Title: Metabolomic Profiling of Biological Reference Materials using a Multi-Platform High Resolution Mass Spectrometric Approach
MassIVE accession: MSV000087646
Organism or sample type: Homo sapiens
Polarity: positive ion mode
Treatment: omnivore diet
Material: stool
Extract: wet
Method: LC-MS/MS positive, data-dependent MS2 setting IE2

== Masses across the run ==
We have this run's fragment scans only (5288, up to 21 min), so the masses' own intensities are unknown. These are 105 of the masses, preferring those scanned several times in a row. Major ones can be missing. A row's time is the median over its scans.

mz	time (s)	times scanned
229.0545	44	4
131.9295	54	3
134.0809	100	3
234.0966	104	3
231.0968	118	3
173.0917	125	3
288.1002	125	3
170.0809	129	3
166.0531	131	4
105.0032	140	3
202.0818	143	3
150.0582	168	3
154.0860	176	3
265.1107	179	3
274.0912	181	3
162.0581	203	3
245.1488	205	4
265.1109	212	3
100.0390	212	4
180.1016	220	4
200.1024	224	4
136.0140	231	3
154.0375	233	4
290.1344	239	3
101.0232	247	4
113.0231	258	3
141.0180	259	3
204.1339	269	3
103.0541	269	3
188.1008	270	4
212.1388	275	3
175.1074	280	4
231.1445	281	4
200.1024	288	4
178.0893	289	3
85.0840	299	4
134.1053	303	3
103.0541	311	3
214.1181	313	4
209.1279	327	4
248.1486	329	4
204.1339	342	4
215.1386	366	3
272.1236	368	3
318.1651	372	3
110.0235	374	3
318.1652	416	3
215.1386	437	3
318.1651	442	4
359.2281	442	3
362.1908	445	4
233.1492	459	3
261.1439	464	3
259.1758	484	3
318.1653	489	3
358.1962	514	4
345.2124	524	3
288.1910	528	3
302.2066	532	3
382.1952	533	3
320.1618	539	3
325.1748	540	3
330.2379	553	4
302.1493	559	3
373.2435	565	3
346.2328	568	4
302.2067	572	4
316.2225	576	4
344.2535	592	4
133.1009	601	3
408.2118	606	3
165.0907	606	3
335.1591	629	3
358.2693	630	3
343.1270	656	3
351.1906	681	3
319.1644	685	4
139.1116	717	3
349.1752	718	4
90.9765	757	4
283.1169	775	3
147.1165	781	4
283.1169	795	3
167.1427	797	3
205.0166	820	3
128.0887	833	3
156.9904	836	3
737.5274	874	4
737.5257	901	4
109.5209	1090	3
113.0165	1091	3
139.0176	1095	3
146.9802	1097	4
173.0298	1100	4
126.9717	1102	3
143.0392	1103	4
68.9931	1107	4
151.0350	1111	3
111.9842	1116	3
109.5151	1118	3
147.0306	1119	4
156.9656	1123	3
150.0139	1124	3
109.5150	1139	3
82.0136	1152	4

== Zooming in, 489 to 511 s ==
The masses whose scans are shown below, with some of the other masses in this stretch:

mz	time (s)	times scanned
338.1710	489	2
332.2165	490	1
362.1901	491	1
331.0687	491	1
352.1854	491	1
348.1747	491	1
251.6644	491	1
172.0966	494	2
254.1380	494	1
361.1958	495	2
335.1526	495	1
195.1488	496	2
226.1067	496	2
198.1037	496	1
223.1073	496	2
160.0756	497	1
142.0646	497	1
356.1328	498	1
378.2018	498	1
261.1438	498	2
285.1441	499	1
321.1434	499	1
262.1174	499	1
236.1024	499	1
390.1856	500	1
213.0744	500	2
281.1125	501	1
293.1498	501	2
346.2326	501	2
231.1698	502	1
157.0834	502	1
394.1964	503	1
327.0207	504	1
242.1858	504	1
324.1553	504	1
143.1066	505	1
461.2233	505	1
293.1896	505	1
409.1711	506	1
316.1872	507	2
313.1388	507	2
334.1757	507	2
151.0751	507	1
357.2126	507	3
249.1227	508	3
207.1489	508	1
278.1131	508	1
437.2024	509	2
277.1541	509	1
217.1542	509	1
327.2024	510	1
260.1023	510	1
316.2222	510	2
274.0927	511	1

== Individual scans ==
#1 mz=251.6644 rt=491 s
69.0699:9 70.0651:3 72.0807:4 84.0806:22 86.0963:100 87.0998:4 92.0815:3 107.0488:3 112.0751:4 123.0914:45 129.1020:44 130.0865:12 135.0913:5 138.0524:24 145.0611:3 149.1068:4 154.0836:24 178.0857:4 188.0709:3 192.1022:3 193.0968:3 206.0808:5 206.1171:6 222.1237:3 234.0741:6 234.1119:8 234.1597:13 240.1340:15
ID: Not annotated.

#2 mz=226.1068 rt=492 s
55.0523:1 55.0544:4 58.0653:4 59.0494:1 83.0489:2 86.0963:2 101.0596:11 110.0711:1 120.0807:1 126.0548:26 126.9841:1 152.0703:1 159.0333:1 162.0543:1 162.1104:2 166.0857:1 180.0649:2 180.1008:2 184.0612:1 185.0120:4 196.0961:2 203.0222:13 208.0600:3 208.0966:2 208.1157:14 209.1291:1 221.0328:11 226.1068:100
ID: Ion formula C11H16NO4+; adduct and structure open.

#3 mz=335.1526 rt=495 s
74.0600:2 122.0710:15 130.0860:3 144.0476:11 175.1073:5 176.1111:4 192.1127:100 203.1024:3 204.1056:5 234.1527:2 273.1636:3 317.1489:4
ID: C16H23N4O2S+; most likely C16H23N4O2S as [M]+. No structure assigned. Estimated probability 0.72. Likely class: Diazines.
Chance of each structure for C16H23N4O2S [M]+: 8% CCCC(=O)Nc1nc(C)ncc1C[n+]1csc(CCO)c1C (in silico) | 8% CCCC(=O)OCCc1sc[n+](Cc2cnc(C)nc2N)c1C (in silico) | 84% not listed
Peak assignments: 122.0710 = C6H8N3+ | 144.0476 = C6H10NOS+ | 192.1127 = C10H14N3O+ | 204.1056 = C9H18NO2S+

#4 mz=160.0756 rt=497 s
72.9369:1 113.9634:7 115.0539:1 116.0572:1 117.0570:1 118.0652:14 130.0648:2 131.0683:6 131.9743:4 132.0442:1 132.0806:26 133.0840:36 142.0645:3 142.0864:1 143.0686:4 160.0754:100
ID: Ion formula C10H10NO+; adduct and structure open. Possibly formed in the source.

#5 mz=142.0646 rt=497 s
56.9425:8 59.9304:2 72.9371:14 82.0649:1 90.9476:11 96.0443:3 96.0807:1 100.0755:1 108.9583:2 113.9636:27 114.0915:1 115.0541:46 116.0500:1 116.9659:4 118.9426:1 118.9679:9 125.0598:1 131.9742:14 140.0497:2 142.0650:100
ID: Ion formula C10H8N+; adduct and structure open.

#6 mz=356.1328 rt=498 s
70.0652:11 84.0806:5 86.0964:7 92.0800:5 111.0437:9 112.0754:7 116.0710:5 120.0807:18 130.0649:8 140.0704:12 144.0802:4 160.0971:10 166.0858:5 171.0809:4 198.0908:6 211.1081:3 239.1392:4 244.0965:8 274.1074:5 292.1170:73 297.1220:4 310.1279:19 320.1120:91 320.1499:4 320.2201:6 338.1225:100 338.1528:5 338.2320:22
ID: C16H22NO8+; most likely C16H21NO8 as [M+H]+. No structure assigned. Estimated probability 0.94. Likely class: Carboxylic acids and derivatives.
Chance of each structure for C16H21NO8 [M+H]+: 10% COC1C(C(=O)NC(Cc2ccccc2)C(=O)O)OC(O)C(O)C1O (in silico) | 3% COC1C(O)OC(C(=O)NC(Cc2ccccc2)C(=O)O)C(O)C1O (in silico) | 87% not listed
Peak assignments: 70.0652 = C4H8N+ | 84.0806 = C5H10N+ | 86.0964 = C5H12N+ | 111.0437 = C6H7O2+ | 112.0754 = C6H10NO+ | 116.0710 = C5H10NO2+ | 120.0807 = C8H10N+ | 130.0649 = C9H8N+ | 140.0704 = C7H10NO2+ | 144.0802 = C10H10N+ | 160.0971 = C7H14NO3+ | 166.0858 = C9H12NO2+ | 171.0809 = C12H11O+ | 198.0908 = C13H12NO+ | 244.0965 = C14H14NO3+ | 274.1074 = C15H16NO4+ | 292.1170 = C15H18NO5+ (loss of CH2O2 + H2O) | 310.1279 = C15H20NO6+ (loss of CH2O2) | 320.1120 = C16H18NO6+ (loss of 2 H2O) | 338.1225 = C16H20NO7+ (loss of H2O)

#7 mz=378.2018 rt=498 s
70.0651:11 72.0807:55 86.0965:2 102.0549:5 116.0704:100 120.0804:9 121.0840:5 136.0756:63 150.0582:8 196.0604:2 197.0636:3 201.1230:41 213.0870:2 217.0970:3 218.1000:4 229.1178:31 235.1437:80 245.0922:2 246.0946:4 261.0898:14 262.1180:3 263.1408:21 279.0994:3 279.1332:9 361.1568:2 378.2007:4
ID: C19H28N3O5+; most likely C19H27N3O5 as [M+H]+. No structure assigned. Estimated probability 0.95. Likely class: Carboxylic acids and derivatives.
Chance of each structure for C19H27N3O5 [M+H]+: 27% Val-Tyr-Pro, CC(C)C(N)C(=O)NC(Cc1ccc(O)cc1)C(=O)N1CCCC1C(=O)O | 20% Tyr-Val-Pro, CC(C)C(NC(=O)C(N)Cc1ccc(O)cc1)C(=O)N1CCCC1C(=O)O | 53% not listed
Peak assignments: 70.0651 = C4H8N+ | 72.0807 = C4H10N+ | 102.0549 = C4H8NO2+ | 116.0704 = C5H10NO2+ | 120.0804 = C8H10N+ | 136.0756 = C8H10NO+ | 201.1230 = C9H17N2O3+ | 229.1178 = C10H17N2O4+ | 235.1437 = C13H19N2O2+ | 263.1408 = C17H17N3+• | 279.1332 = C14H19N2O4+ (loss of C5H9NO) | 378.2007 = precursor

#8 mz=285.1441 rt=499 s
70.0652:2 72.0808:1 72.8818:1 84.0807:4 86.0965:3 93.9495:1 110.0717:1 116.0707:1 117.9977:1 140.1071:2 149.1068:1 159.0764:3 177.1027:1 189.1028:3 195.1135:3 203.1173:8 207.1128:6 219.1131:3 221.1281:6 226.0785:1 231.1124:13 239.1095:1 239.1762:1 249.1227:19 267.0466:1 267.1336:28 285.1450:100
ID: C13H21N2O5+; most likely C13H20N2O5 as [M+H]+. No structure assigned. Estimated probability 0.75.
Peak assignments: 70.0652 = C4H8N+ | 72.0808 = C4H10N+ | 84.0807 = C5H10N+ | 86.0965 = C5H12N+ | 116.0707 = C5H10NO2+ | 140.1071 = C8H14NO+ | 149.1068 = C9H13N2+ | 159.0764 = C6H11N2O3+ | 177.1027 = C10H13N2O+ | 189.1028 = C11H13N2O+ | 203.1173 = C12H15N2O+ | 207.1128 = C11H15N2O2+ (loss of C2H6O3) | 219.1131 = C12H15N2O2+ | 221.1281 = C12H17N2O2+ (loss of CH2O2 + H2O) | 231.1124 = C13H15N2O2+ (loss of 3 H2O) | 249.1227 = C13H17N2O3+ (loss of 2 H2O) | 267.1336 = C13H19N2O4+ (loss of H2O) | 285.1450 = precursor

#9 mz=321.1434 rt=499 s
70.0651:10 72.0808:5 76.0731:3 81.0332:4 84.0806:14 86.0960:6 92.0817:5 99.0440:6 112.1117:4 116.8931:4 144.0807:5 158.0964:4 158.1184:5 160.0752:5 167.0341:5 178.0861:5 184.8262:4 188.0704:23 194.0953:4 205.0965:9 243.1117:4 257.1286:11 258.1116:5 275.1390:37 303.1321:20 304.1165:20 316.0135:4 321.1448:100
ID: C16H21N2O5+; most likely C16H20N2O5 as [M+H]+. No structure assigned. Estimated probability 0.86.
Peak assignments: 70.0651 = C4H8N+ | 72.0808 = C4H10N+ | 81.0332 = C5H5O+ | 84.0806 = C5H10N+ | 86.0960 = C5H12N+ | 99.0440 = C5H7O2+ | 112.1117 = C7H14N+ | 144.0807 = C10H10N+ | 158.0964 = C11H12N+ | 160.0752 = C10H10NO+ | 167.0341 = C8H7O4+ | 178.0861 = C10H12NO2+ | 188.0704 = C11H10NO2+ | 194.0953 = C14H12N+ | 205.0965 = C11H13N2O2+ | 243.1117 = C14H15N2O2+ (loss of C2H6O3) | 257.1286 = C15H17N2O2+ (loss of CH2O2 + H2O) | 258.1116 = C15H16NO3+ (loss of CH5NO2) | 275.1390 = C15H19N2O3+ (loss of CH2O2) | 304.1165 = C16H18NO5+ (loss of NH3) | 321.1448 = precursor

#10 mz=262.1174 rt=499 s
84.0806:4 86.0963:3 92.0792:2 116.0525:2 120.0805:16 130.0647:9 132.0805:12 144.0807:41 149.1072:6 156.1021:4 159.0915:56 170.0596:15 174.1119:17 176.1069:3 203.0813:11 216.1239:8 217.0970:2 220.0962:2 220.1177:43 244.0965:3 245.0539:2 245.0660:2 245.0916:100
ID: Ion formula C13H16N3O3+; adduct and structure open. Estimated probability 1.00.
Peak assignments: 84.0806 = C5H10N+ | 120.0805 = C8H10N+ | 130.0647 = C9H8N+ | 132.0805 = C9H10N+ | 144.0807 = C10H10N+ | 149.1072 = C9H13N2+ | 159.0915 = C10H11N2+ | 170.0596 = C11H8NO+ (loss of C2H8N2O2) | 203.0813 = C11H11N2O2+ (loss of C2H5NO) | 245.0916 = C13H13N2O3+ (loss of NH3)

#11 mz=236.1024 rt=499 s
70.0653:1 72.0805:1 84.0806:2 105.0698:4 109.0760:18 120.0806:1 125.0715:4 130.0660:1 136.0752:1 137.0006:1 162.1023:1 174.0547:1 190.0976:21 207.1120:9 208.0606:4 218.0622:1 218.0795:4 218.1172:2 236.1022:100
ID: Ion formula probably C11H14N3O3+. Estimated probability 0.86.
Peak assignments: 70.0653 = C4H8N+ | 72.0805 = C4H10N+ | 84.0806 = C5H10N+ | 105.0698 = C8H9+ | 109.0760 = C6H9N2+ | 120.0806 = C8H10N+ | 125.0715 = C6H9N2O+ | 136.0752 = C8H10NO+ | 162.1023 = C9H12N3+ (loss of C2H2O3) | 174.0547 = C10H8NO2+ (loss of CH6N2O) | 190.0976 = C10H12N3O+ (loss of CH2O2) | 236.1022 = precursor

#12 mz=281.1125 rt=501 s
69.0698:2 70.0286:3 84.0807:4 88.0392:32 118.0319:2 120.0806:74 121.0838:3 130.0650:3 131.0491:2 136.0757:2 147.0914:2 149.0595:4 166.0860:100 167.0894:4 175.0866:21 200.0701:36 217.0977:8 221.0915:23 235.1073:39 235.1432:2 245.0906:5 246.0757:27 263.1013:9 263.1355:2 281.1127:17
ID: Asp-Phe, C13H16N2O5, [M+H]+, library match (level 2). SMILES C(=O)(O)C(Cc1ccccc1)N=C(O)C(N)CC(=O)O Regioisomers cannot be ruled out by MS2.
Peak assignments: 70.0286 = C3H4NO+ | 88.0392 = C3H6NO2+ | 120.0806 = C8H10N+ phenylalanine immonium | 130.0650 = C9H8N+ | 131.0491 = C9H7O+ | 147.0914 = C9H11N2+ | 149.0595 = C9H9O2+ (piece *C(Cc1ccccc1)C(=O)O) | 166.0860 = C9H12NO2+ | 175.0866 = C10H11N2O+ | 200.0701 = C12H10NO2+ | 217.0977 = C12H13N2O2+ (loss of CH2O2 + H2O) | 221.0915 = C11H13N2O3+ (piece *C(N)C(O)=NC(Cc1ccccc1)C(=O)O) | 235.1073 = C12H15N2O3+ (loss of CH2O2) | 246.0757 = C13H12NO4+ (loss of H2O + NH3) | 263.1013 = C13H15N2O4+ (loss of H2O) | 281.1127 = precursor

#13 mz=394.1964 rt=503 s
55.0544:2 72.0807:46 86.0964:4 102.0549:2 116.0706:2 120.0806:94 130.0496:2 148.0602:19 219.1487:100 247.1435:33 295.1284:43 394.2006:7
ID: Tentatively Val-Phe-Glu, CC(C)C(N)C(=O)NC(Cc1ccccc1)C(=O)NC(CCC(=O)O)C(=O)O or a related isomer (C19H27N3O6, [M+H]+). Estimated probability 0.69. Likely class: Polypeptides.
Peak assignments: 72.0807 = C4H10N+ | 86.0964 = C5H12N+ | 120.0806 = C8H10N+ | 148.0602 = C5H10NO4+ | 219.1487 = C13H19N2O+ | 247.1435 = C14H19N2O2+ | 295.1284 = C14H19N2O5+ (loss of C5H9NO) | 394.2006 = precursor

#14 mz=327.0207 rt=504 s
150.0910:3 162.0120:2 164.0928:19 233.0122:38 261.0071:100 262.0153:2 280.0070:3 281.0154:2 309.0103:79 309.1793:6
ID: Tentatively Hirudonucleodisulfide b, CSc1c(C(O)CO)sc2nc3[nH]c(=O)[nH]c(=O)c3nc12 (C11H10N4O4S2, [M+H]+). Estimated probability 0.67. Likely class: Pteridines and derivatives.
Chance of each structure for C11H10N4O4S2 [M+H]+: 67% Hirudonucleodisulfide b, CSc1c(C(O)CO)sc2nc3[nH]c(=O)[nH]c(=O)c3nc12 | 33% not listed
Peak assignments: 233.0122 = C9H5N4O2S+ (loss of C2H6O2S) | 309.0103 = C11H9N4O3S2+ (loss of H2O)

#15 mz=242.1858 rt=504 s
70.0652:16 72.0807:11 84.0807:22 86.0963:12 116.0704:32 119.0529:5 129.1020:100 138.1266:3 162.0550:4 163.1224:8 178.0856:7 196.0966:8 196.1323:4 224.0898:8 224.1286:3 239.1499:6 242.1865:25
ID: Ion formula C12H24N3O2+; adduct and structure open. Estimated probability 0.98. Likely class: Carboxylic acids and derivatives.
Chance of each structure: 9% isoleucyl-lysine, CCC(C)C(N)C(=O)NC(CCCCN)C(=O)O as [M+H-H2O]+ | 8% 3-(4-aminobutyl)-6-(2-methylpropyl)piperazine-2,5-dione, CC(C)CC1NC(=O)C(CCCCN)NC1=O as [M+H]+ | 83% not listed
Peak assignments: 70.0652 = C4H8N+ | 72.0807 = C4H10N+ | 84.0807 = C5H10N+ | 86.0963 = C5H12N+ | 116.0704 = C5H10NO2+ | 129.1020 = C6H13N2O+ | 163.1224 = C10H15N2+ | 196.1323 = C11H18NO2+ (loss of CH6N2) | 242.1865 = precursor

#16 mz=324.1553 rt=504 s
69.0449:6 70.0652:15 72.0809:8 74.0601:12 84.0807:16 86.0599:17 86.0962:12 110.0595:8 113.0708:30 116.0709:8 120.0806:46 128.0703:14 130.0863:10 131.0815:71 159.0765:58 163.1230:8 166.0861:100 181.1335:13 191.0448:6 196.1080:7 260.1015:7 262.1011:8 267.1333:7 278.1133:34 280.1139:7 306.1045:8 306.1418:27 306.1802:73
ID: Mass differences fit C2H6O to 278.1133. Low-mass fragments fit 166.0861 C9H12NO2+, 163.1230 C10H15N2+, 159.0765 C6H11N2O3+, 131.0815 C5H11N2O2+, 130.0863 C6H12NO2+, 128.0703 C6H10NO2+, 120.0806 C8H10N+, 116.0709 C5H10NO2+, 113.0708 C5H9N2O+, 110.0595 C6H8NO+, 86.0962 C5H12N+, 86.0599 C4H8NO+, 84.0807 C5H10N+, 74.0601 C3H8NO+, 72.0809 C4H10N+, 70.0652 C4H8N+, 69.0449 C3H5N2+. Possible markers: 120.0806 (phenylalanine immonium), 84.0807 (lysine or pipecolate immonium).

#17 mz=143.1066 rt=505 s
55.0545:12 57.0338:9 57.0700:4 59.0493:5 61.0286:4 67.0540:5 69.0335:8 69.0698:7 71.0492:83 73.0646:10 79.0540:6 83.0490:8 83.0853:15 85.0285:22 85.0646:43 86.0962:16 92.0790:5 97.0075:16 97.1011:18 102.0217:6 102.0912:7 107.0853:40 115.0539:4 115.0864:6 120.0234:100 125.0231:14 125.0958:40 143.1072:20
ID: Mass differences fit H2O to 125.0958, 2 H2O to 107.0853, CH2O2 to 97.1011, C2H4O2 to 83.0853. Low-mass fragments fit 125.0958 C8H13O+, 115.0864 C5H11N2O+, 102.0912 C5H12NO+, 97.1011 C7H13+, 86.0962 C5H12N+, 85.0646 C5H9O+, 85.0285 C4H5O2+, 83.0853 C6H11+, 83.0490 C5H7O+, 73.0646 C4H9O+, 71.0492 C4H7O+, 69.0698 C5H9+, 69.0335 C4H5O+, 59.0493 C3H7O+, 57.0338 C3H5O+, 55.0545 C4H7+. Possible markers: 86.0962 (leucine or isoleucine immonium).

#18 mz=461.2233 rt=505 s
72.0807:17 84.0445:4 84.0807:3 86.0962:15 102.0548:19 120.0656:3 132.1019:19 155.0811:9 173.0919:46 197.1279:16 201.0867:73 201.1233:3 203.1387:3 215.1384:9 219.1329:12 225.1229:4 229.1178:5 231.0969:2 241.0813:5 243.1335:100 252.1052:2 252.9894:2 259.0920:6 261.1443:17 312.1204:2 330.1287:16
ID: C19H33N4O9+; most likely C19H32N4O9 as [M+H]+. No structure assigned. Estimated probability 0.97. Likely class: Polypeptides.
Peak assignments: 72.0807 = C4H10N+ | 84.0445 = C4H6NO+ | 86.0962 = C5H12N+ | 102.0548 = C4H8NO2+ | 132.1019 = C6H14NO2+ | 155.0811 = C7H11N2O2+ | 173.0919 = C7H13N2O3+ | 197.1279 = C10H17N2O2+ | 201.0867 = C8H13N2O4+ | 215.1384 = C10H19N2O3+ | 219.1329 = C9H19N2O4+ | 229.1178 = C10H17N2O4+ | 241.0813 = C10H13N2O5+ | 243.1335 = C11H19N2O4+ | 259.0920 = C10H15N2O6+ | 261.1443 = C11H21N2O5+ | 330.1287 = C13H20N3O7+

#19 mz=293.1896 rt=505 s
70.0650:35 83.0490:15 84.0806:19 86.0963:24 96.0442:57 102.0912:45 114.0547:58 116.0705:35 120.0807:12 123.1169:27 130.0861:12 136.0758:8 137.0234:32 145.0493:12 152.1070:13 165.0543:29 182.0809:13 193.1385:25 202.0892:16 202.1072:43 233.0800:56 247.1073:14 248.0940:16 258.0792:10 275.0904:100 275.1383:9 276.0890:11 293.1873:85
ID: Low-mass fragments fit 130.0861 C6H12NO2+, 123.1169 C9H15+, 116.0705 C5H10NO2+, 102.0912 C5H12NO+, 86.0963 C5H12N+, 84.0806 C5H10N+, 83.0490 C5H7O+, 70.0650 C4H8N+. Possible markers: 86.0963 (leucine or isoleucine immonium), 84.0806 (lysine or pipecolate immonium), 70.0650 (proline immonium).

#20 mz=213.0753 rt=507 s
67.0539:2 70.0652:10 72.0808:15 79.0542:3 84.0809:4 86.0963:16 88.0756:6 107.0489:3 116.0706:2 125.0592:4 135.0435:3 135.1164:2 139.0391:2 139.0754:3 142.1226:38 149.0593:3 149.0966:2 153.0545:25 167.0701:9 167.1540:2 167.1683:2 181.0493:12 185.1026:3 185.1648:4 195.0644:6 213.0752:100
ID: Mass differences fit H2O to 195.0644, CH4O to 181.0493, CH2O2 to 167.0701, C2H4O2 to 153.0545. Low-mass fragments fit 167.0701 C9H11O3+, 153.0545 C8H9O3+, 139.0754 C8H11O2+, 139.0391 C7H7O3+, 125.0592 C7H9O2+, 107.0489 C7H7O+, 79.0542 C6H7+, 70.0652 C4H8N+, 67.0539 C5H7+. Possible markers: 70.0652 (proline immonium).

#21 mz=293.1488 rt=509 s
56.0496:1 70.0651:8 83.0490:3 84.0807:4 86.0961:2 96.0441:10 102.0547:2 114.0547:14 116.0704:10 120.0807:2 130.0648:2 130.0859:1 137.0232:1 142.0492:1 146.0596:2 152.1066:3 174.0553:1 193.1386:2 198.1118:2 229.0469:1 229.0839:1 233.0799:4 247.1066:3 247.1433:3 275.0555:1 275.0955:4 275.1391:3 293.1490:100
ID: C15H21N2O4+; most likely C15H20N2O4 as [M+H]+. No structure assigned. Estimated probability 0.84.
Peak assignments: 56.0496 = C3H6N+ | 70.0651 = C4H8N+ | 83.0490 = C5H7O+ | 84.0807 = C5H10N+ | 86.0961 = C5H12N+ | 96.0441 = C5H6NO+ | 102.0547 = C4H8NO2+ | 114.0547 = C5H8NO2+ | 116.0704 = C5H10NO2+ | 120.0807 = C8H10N+ | 130.0648 = C9H8N+ | 130.0859 = C6H12NO2+ | 137.0232 = C7H5O3+ | 142.0492 = C6H8NO3+ | 146.0596 = C9H8NO+ | 152.1066 = C9H14NO+ | 174.0553 = C10H8NO2+ | 198.1118 = C10H16NO3+ (loss of C5H5NO) | 233.0799 = C13H13O4+ (loss of C2H8N2) | 247.1066 = C13H15N2O3+ (loss of C2H6O) | 247.1433 = C14H19N2O2+ (loss of CH2O2) | 275.1391 = C15H19N2O3+ (loss of H2O) | 293.1490 = precursor

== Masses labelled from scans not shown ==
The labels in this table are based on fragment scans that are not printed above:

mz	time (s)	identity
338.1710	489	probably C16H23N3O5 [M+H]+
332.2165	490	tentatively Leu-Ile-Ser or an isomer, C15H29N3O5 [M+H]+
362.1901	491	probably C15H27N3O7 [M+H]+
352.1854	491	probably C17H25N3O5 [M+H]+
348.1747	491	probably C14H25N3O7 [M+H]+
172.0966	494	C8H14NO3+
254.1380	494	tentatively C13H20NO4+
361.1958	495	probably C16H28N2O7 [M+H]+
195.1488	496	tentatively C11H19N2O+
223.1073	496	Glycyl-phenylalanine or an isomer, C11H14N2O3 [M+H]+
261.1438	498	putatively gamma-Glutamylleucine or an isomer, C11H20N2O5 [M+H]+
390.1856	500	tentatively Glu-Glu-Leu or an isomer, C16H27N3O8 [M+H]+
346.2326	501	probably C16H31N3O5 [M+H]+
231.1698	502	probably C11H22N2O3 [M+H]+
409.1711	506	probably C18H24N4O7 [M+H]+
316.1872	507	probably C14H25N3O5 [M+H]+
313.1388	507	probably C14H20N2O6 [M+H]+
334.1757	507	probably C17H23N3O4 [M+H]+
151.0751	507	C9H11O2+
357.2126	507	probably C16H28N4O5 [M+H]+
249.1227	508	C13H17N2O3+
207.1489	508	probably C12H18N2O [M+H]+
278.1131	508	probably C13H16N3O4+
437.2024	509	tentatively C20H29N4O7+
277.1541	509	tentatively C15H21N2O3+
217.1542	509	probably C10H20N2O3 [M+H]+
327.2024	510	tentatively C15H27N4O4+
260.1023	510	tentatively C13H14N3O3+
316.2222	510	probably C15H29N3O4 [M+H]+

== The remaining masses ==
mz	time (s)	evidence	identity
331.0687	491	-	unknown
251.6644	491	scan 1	unknown
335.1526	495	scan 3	probably C16H23N4O2S [M]+
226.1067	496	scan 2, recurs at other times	probably C11H16NO4+ (perhaps background, or a peak's tail)
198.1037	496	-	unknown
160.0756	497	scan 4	probably C10H10NO+
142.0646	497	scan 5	probably C10H8N+
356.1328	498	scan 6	probably C16H21NO8 [M+H]+
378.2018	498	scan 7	probably C19H27N3O5 [M+H]+
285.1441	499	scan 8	probably C13H20N2O5 [M+H]+
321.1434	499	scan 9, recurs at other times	probably C16H20N2O5 [M+H]+ (perhaps background, or a peak's tail)
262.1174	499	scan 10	C13H16N3O3+
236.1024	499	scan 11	tentatively C11H14N3O3+
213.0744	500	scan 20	unknown
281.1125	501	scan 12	putatively Asp-Phe, C13H16N2O5 [M+H]+
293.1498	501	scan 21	probably C15H20N2O4 [M+H]+
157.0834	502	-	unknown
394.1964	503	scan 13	tentatively Val-Phe-Glu or an isomer, C19H27N3O6 [M+H]+
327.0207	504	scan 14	tentatively Hirudonucleodisulfide b, C11H10N4O4S2 [M+H]+
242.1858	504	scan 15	C12H24N3O2+
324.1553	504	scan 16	unknown
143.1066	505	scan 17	unknown
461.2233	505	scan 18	probably C19H32N4O9 [M+H]+
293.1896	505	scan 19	unknown
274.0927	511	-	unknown